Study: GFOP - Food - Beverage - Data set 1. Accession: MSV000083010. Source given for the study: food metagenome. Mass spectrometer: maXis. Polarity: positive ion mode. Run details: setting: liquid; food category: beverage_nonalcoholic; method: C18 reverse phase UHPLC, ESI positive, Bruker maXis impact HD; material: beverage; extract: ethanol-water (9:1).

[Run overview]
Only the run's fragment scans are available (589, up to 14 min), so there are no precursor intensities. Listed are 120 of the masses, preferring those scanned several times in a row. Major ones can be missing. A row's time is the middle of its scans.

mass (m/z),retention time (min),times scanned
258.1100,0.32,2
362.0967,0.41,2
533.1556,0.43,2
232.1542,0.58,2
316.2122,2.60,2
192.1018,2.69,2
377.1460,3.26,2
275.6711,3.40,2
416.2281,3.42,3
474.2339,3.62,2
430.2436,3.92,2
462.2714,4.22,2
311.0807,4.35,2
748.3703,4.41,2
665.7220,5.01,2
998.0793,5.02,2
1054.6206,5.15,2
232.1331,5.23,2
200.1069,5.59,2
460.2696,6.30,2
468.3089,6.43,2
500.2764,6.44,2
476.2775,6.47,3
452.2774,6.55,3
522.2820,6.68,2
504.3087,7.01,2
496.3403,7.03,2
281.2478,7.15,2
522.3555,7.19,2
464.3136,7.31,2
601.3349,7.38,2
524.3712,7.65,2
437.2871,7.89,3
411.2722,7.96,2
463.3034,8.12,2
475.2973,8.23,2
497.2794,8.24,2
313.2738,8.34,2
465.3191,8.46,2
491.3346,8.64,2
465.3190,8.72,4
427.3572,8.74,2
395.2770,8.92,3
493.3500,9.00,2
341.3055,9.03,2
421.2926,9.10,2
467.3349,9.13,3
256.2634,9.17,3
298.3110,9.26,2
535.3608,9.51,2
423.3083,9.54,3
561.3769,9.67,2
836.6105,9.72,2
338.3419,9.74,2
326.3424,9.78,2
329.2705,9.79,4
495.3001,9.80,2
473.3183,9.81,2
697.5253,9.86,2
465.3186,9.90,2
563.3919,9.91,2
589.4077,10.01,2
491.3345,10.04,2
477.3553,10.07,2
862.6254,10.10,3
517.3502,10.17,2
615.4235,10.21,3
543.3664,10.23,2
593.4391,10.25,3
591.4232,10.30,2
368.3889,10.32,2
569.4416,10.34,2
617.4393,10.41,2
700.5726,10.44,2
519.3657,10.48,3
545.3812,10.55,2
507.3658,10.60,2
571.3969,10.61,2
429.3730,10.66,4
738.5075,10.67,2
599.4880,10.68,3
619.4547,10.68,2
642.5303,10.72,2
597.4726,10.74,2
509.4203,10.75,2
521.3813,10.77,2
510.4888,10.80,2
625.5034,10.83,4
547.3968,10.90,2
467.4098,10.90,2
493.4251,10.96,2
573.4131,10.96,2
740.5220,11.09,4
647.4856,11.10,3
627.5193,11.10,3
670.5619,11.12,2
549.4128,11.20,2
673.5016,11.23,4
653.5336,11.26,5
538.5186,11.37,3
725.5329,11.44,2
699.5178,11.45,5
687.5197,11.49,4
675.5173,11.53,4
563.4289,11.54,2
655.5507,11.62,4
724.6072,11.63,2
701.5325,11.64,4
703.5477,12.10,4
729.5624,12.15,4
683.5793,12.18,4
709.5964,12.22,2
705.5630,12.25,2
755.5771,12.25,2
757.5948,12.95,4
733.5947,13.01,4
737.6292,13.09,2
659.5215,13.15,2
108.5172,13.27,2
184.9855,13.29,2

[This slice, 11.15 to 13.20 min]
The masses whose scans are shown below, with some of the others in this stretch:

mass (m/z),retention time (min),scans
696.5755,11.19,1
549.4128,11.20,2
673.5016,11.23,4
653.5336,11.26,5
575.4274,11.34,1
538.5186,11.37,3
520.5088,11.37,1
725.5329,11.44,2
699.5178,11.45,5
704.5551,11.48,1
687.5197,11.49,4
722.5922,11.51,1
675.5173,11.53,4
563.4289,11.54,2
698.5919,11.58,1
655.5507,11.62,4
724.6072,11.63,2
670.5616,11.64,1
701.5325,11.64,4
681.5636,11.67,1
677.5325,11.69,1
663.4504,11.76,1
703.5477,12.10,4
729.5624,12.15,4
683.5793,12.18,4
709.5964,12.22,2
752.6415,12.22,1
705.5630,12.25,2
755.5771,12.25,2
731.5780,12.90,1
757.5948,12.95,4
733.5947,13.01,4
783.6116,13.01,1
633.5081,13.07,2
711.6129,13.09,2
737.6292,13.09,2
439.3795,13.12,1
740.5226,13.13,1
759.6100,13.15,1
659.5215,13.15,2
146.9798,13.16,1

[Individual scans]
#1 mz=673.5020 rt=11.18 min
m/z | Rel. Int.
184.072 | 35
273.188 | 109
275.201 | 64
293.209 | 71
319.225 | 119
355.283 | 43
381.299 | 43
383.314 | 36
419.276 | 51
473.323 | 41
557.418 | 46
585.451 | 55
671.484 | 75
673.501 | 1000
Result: Ion formula probably C39H70NaO7+.
Fragment ions: 275.201: C18H27O2+; 293.209: C16H30NaO3+; 319.225: C18H32NaO3+; 355.283: C21H39O4+; 381.299: C23H41O4+; 383.314: C23H43O4+; 419.276: C23H40NaO5+; 473.323: C27H46NaO5+; 557.418: C33H58NaO5+; 585.451: C37H61O5+; 673.501: precursor

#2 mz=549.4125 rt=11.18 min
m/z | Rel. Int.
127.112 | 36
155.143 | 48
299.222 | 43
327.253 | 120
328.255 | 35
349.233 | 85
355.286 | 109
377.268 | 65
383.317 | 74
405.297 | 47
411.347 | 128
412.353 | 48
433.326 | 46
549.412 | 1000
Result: Ion formula probably C31H58NaO6+.
Fragment ions: 127.112: C8H15O+; 155.143: C10H19O+; 299.222: C17H31O4+; 327.253: C19H35O4+; 349.233: C19H34NaO4+; 405.297: C23H42NaO4+; 411.347: C25H47O4+; 549.412: precursor

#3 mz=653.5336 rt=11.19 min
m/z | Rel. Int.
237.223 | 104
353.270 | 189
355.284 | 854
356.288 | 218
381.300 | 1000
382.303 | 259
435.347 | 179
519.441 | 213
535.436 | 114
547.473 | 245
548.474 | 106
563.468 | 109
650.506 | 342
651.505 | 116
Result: Unassigned.

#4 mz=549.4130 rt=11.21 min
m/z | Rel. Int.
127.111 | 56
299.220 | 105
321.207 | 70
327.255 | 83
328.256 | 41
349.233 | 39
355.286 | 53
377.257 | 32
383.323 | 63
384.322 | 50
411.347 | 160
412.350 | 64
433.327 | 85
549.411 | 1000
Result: Ion formula probably C31H58NaO6+.
Fragment ions: 127.111: C8H15O+; 299.220: C15H32NaO4+; 349.233: C19H34NaO4+; 411.347: C25H47O4+; 433.327: C25H46NaO4+; 549.411: precursor

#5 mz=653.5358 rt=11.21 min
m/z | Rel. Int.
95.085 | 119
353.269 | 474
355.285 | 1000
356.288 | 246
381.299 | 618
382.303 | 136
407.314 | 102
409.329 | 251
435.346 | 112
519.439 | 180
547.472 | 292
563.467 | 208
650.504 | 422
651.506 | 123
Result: By mass alone: 95.085 C7H11+.

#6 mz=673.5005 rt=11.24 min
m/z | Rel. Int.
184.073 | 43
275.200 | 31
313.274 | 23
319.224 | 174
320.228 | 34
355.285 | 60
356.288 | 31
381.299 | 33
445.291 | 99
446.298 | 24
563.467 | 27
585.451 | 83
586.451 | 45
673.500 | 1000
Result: Ion formula probably C39H70NaO7+.
Fragment ions: 275.200: C18H27O2+; 313.274: C19H37O3+; 319.224: C18H32NaO3+; 355.285: C21H39O4+; 381.299: C23H41O4+; 445.291: C25H42NaO5+; 563.467: C35H63O5+; 585.451: C37H61O5+; 673.500: precursor

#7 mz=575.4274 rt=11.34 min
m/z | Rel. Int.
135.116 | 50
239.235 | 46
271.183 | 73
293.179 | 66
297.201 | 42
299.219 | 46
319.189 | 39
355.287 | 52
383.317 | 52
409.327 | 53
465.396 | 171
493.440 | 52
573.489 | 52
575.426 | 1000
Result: Composition C33H60NaO6+; not identified further. A better scan would help confirm this.

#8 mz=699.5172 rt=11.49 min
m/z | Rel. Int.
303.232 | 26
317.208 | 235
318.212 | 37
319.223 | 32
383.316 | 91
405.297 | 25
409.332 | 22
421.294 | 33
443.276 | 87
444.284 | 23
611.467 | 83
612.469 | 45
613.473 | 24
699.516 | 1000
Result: Ion formula probably C41H72NaO7+.
Fragment ions: 303.232: C20H31O2+; 317.208: C18H30NaO3+; 319.223: C18H32NaO3+; 383.316: C23H43O4+; 405.297: C23H42NaO4+; 409.332: C25H45O4+; 421.294: C25H41O5+; 443.276: C25H40NaO5+; 611.467: C39H63O5+; 699.516: precursor

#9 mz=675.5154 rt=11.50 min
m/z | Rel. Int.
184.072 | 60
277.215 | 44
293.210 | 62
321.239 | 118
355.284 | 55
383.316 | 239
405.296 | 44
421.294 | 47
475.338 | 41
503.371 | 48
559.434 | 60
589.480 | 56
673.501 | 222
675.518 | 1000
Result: Ion formula probably C39H72NaO7+. A better scan would help confirm this.
Fragment ions: 277.215: C18H29O2+; 293.210: C18H29O3+; 321.239: C18H34NaO3+; 355.284: C21H39O4+; 405.296: C23H42NaO4+; 421.294: C25H41O5+; 475.338: C27H48NaO5+; 503.371: C29H52NaO5+; 559.434: C33H60NaO5+; 675.518: precursor

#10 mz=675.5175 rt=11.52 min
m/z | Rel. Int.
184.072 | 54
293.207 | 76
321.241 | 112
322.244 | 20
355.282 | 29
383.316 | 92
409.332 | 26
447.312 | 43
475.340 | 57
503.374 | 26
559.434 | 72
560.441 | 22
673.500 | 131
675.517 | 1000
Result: Unassigned.

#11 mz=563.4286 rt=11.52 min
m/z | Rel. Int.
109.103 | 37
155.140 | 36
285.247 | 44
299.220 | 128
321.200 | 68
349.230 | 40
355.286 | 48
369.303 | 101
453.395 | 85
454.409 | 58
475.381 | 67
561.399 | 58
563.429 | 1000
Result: Ion formula probably C32H60NaO6+.

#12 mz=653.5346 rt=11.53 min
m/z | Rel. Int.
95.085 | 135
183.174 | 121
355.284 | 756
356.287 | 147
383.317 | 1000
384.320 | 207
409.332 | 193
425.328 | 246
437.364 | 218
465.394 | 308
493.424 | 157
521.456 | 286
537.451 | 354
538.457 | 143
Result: Ion formula probably C39H73O7+.
Fragment ions: 95.085: C7H11+; 183.174: C12H23O+; 355.284: C21H39O4+; 409.332: C25H45O4+; 465.394: C29H53O4+; 493.424: C31H57O4+; 521.456: C33H61O4+; 537.451: C33H61O5+

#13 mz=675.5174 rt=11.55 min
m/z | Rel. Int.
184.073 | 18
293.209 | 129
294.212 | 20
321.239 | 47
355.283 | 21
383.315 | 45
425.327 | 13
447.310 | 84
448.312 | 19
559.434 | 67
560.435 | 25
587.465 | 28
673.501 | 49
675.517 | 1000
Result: Composition C39H72NaO7+; not identified further.

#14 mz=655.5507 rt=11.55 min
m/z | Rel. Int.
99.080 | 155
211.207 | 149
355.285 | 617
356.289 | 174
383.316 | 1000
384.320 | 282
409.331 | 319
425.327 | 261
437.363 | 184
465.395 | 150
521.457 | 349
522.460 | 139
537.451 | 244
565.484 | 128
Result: Ion formula probably C39H75O7+.
Fragment ions: 99.080: C6H11O+; 383.316: C23H43O4+; 409.331: C25H45O4+; 437.363: C27H49O4+; 521.457: C33H61O4+; 537.451: C33H61O5+

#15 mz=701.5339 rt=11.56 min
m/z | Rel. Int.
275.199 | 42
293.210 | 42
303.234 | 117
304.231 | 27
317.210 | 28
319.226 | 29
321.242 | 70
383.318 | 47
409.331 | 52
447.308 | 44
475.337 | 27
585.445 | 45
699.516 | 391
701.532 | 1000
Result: Ion formula probably C41H74NaO7+. A better scan would help confirm this.

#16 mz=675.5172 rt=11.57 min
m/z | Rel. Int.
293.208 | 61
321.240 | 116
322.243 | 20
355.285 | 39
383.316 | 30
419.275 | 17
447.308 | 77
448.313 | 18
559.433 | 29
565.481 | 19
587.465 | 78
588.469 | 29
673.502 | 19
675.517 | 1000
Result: Ion formula probably C39H72NaO7+.
Fragment ions: 293.208: C16H30NaO3+; 321.240: C18H34NaO3+; 383.316: C23H43O4+; 419.275: C23H40NaO5+; 447.308: C25H44NaO5+; 559.433: C33H60NaO5+; 675.517: precursor

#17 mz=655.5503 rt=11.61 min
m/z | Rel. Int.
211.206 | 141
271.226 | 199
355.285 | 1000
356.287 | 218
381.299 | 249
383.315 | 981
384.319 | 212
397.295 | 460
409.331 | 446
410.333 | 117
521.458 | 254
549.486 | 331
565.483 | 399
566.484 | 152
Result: Ion formula probably C39H75O7+.
Fragment ions: 211.206: C14H27O+; 271.226: C16H31O3+; 355.285: C21H39O4+; 381.299: C23H41O4+; 383.315: C23H43O4+; 397.295: C23H41O5+; 409.331: C25H45O4+; 549.486: C35H65O4+; 565.483: C35H65O5+ (C4H10O2 lost)

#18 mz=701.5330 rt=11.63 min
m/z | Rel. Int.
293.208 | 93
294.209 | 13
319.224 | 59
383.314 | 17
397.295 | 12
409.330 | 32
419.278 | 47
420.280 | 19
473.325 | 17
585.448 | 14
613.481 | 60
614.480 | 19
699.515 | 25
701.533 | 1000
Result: Ion formula probably C41H74NaO7+.
Fragment ions: 293.208: C16H30NaO3+; 319.224: C18H32NaO3+; 383.314: C23H43O4+; 397.295: C23H41O5+; 409.330: C25H45O4+; 419.278: C25H39O5+; 585.448: C35H62NaO5+; 701.533: precursor

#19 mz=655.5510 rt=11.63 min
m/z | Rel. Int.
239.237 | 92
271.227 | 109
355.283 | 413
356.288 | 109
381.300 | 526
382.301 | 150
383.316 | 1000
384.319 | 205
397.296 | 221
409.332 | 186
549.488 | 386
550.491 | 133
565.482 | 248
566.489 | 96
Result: Ion formula probably C39H75O7+.
Fragment ions: 239.237: C16H31O+; 271.227: C16H31O3+; 355.283: C21H39O4+; 381.300: C23H41O4+; 383.316: C23H43O4+; 549.488: C35H65O4+; 565.482: C35H65O5+ (C4H10O2 lost)

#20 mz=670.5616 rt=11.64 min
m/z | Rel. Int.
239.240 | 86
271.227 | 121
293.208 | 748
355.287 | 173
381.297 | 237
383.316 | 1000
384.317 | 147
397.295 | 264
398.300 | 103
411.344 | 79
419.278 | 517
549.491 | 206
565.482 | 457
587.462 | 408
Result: Ion formula probably C39H76NO7+.
Fragment ions: 271.227: C16H31O3+; 355.287: C24H37NO+•; 383.316: C23H43O4+; 397.295: C23H41O5+; 549.491: C38H63NO+•; 565.482: C35H65O5+

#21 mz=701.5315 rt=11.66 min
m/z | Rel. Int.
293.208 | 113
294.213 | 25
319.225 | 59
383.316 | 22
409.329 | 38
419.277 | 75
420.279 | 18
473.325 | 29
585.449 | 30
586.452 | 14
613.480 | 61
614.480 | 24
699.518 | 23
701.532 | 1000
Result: Ion formula probably C41H74NaO7+.
Fragment ions: 293.208: C16H30NaO3+; 319.225: C18H32NaO3+; 383.316: C23H43O4+; 409.329: C23H46NaO4+; 419.277: C23H40NaO5+; 585.449: C35H62NaO5+; 701.532: precursor

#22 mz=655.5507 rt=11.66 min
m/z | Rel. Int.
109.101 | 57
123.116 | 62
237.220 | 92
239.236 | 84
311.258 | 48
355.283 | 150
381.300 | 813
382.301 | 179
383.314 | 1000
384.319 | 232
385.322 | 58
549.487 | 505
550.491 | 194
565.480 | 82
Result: Ion formula probably C39H75O7+.
Fragment ions: 109.101: C8H13+; 123.116: C9H15+; 239.236: C16H31O+; 311.258: C19H35O3+; 355.283: C21H39O4+; 381.300: C23H41O4+; 383.314: C23H43O4+; 549.487: C35H65O4+; 565.480: C35H65O5+ (C4H10O2 lost)

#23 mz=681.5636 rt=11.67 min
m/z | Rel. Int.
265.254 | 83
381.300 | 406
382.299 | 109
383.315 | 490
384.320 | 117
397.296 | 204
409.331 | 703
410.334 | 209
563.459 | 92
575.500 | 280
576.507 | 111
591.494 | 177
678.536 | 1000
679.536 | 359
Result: Not annotated.

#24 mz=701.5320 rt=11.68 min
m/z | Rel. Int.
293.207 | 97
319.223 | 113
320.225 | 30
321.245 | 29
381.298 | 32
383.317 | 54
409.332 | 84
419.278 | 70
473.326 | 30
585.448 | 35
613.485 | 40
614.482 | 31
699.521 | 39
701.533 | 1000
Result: Ion formula probably C41H74NaO7+.
Fragment ions: 293.207: C16H30NaO3+; 319.223: C18H32NaO3+; 409.332: C25H45O4+; 419.278: C25H39O5+; 585.448: C35H62NaO5+; 701.533: precursor

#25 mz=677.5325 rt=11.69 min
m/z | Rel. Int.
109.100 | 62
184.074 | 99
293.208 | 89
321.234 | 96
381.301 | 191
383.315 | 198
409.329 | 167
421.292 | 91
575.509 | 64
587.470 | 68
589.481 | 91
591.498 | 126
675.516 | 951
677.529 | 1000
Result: Ion formula probably C39H74NaO7+. This ion alone may not settle the call.

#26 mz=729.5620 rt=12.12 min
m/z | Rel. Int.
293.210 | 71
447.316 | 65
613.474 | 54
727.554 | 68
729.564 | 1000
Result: Ion formula probably C43H78NaO7+. A better scan would help confirm this.

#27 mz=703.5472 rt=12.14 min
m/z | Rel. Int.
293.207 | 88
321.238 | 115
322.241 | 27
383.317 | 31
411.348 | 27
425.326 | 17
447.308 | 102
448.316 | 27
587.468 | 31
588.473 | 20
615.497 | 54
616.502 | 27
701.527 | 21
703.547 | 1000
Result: Ion formula probably C41H76NaO7+.

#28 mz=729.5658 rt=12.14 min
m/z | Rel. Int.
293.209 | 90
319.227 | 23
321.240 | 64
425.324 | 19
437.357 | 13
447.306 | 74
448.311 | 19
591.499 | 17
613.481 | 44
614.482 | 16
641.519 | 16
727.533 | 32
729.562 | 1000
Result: Ion formula probably C43H78NaO7+.
Fragment ions: 293.209: C16H30NaO3+; 319.227: C20H31O3+; 321.240: C18H34NaO3+; 447.306: C25H44NaO5+; 591.499: C37H67O5+; 613.481: C37H66NaO5+; 729.562: precursor

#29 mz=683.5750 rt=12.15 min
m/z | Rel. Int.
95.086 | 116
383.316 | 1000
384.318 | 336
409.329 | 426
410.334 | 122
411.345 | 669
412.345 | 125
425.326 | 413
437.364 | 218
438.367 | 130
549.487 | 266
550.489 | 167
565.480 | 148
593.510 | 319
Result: No confident match or formula.

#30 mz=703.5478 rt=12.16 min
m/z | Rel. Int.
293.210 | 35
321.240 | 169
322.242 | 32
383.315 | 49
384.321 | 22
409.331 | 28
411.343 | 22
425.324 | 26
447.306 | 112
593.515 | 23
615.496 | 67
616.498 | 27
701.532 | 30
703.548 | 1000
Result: Ion formula probably C41H76NaO7+.
Fragment ions: 293.210: C18H29O3+; 321.240: C18H34NaO3+; 383.315: C23H43O4+; 409.331: C25H45O4+; 411.343: C23H48NaO4+; 425.324: C23H46NaO5+; 447.306: C25H44NaO5+; 703.548: precursor

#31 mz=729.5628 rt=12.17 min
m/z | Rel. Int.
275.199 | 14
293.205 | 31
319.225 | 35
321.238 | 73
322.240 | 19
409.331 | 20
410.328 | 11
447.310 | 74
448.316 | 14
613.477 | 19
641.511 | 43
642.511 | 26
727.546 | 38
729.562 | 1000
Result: Ion formula probably C43H78NaO7+.

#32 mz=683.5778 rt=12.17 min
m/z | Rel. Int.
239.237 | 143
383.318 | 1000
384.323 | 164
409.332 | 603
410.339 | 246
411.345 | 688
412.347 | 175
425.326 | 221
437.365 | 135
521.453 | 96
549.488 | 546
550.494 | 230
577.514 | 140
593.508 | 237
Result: Unknown.

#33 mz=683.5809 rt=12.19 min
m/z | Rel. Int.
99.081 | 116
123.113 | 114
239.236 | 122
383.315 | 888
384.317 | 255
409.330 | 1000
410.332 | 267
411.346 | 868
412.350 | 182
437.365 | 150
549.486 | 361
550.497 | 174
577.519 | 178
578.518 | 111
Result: Formula candidates: C41H79O7+, score 0.37.

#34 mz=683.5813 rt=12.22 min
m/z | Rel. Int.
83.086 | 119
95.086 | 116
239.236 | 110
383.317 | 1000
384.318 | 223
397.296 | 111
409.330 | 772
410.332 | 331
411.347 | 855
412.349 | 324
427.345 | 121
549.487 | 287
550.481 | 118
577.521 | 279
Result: Ion formula probably C41H79O7+. This ion alone may not settle the call.

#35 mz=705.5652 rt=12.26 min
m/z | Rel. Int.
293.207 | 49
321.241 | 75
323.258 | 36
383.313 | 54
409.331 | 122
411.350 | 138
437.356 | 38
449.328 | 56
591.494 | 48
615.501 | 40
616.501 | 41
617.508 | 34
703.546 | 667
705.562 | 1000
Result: Ion formula probably C41H78NaO7+. A better scan would help confirm this.

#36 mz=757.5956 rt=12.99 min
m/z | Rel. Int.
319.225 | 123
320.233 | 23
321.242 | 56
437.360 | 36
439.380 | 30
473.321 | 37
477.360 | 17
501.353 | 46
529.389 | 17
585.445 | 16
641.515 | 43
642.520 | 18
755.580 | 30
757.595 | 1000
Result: Ion formula probably C45H82NaO7+.
Fragment ions: 319.225: C18H32NaO3+; 320.233: C20H32O3+•; 321.242: C20H33O3+; 501.353: C29H50NaO5+; 757.595: precursor

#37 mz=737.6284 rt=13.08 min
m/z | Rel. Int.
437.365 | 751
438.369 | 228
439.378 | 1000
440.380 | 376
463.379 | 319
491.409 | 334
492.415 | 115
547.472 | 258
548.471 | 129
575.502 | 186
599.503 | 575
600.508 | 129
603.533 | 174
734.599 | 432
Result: Ion formula probably C45H85O7+.

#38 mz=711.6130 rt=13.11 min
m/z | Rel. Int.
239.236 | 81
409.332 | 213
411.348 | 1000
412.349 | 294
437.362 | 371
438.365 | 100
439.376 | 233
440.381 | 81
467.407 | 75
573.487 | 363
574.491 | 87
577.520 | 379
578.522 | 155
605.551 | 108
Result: Ion formula probably C43H83O7+.

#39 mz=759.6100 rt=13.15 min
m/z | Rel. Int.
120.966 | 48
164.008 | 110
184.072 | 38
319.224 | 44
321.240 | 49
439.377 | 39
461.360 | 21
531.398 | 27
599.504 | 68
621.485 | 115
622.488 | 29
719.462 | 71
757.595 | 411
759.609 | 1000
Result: Composition C45H84NaO7+; not identified further. This ion alone may not settle the call.

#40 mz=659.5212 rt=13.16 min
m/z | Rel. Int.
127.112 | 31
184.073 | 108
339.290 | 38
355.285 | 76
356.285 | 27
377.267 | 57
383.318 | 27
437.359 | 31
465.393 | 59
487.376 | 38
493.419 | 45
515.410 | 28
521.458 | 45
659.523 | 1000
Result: No confident match or formula.

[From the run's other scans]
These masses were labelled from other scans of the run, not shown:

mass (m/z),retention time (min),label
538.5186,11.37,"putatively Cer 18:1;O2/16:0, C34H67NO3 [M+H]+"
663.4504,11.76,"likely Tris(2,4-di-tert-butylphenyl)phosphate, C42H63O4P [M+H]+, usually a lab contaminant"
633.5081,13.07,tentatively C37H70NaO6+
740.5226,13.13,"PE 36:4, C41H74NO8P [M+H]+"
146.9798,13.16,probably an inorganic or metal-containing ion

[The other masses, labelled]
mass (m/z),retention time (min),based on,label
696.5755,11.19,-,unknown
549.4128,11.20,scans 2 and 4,tentatively C31H58NaO6+
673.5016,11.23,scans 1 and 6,tentatively C39H70NaO7+
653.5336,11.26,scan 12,tentatively C39H73O7+
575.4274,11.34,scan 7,probably C33H60NaO6+
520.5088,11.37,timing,probably [M+H-H2O]+ of the molecule that gives 538.5186 (putatively Cer 18:1;O2/16:0)
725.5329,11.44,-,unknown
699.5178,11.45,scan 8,tentatively C41H72NaO7+
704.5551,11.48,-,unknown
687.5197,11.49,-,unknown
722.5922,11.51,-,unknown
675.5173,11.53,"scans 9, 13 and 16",tentatively C39H72NaO7+
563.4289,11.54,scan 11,tentatively C32H60NaO6+
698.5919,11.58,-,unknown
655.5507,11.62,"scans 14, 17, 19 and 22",tentatively C39H75O7+
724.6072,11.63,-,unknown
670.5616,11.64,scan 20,tentatively C39H76NO7+
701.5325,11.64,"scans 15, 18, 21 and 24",tentatively C41H74NaO7+
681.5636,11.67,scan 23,unknown
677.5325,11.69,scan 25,tentatively C39H74NaO7+
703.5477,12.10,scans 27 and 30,tentatively C41H76NaO7+
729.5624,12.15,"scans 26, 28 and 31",tentatively C43H78NaO7+
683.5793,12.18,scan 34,tentatively C41H79O7+
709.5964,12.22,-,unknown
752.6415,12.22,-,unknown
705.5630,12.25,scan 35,tentatively C41H78NaO7+
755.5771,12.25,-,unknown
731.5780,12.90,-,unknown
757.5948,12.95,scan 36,tentatively C45H82NaO7+
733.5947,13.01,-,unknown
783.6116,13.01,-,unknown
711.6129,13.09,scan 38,tentatively C43H83O7+
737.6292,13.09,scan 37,tentatively C45H85O7+
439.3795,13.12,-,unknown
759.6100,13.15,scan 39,probably C45H84NaO7+
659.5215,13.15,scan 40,unknown

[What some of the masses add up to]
- At 11.37 min, 2 masses probably come from one molecule, putatively Cer 18:1;O2/16:0 (C34H67NO3): 538.5186 [M+H]+ and 520.5088 [M+H-H2O]+.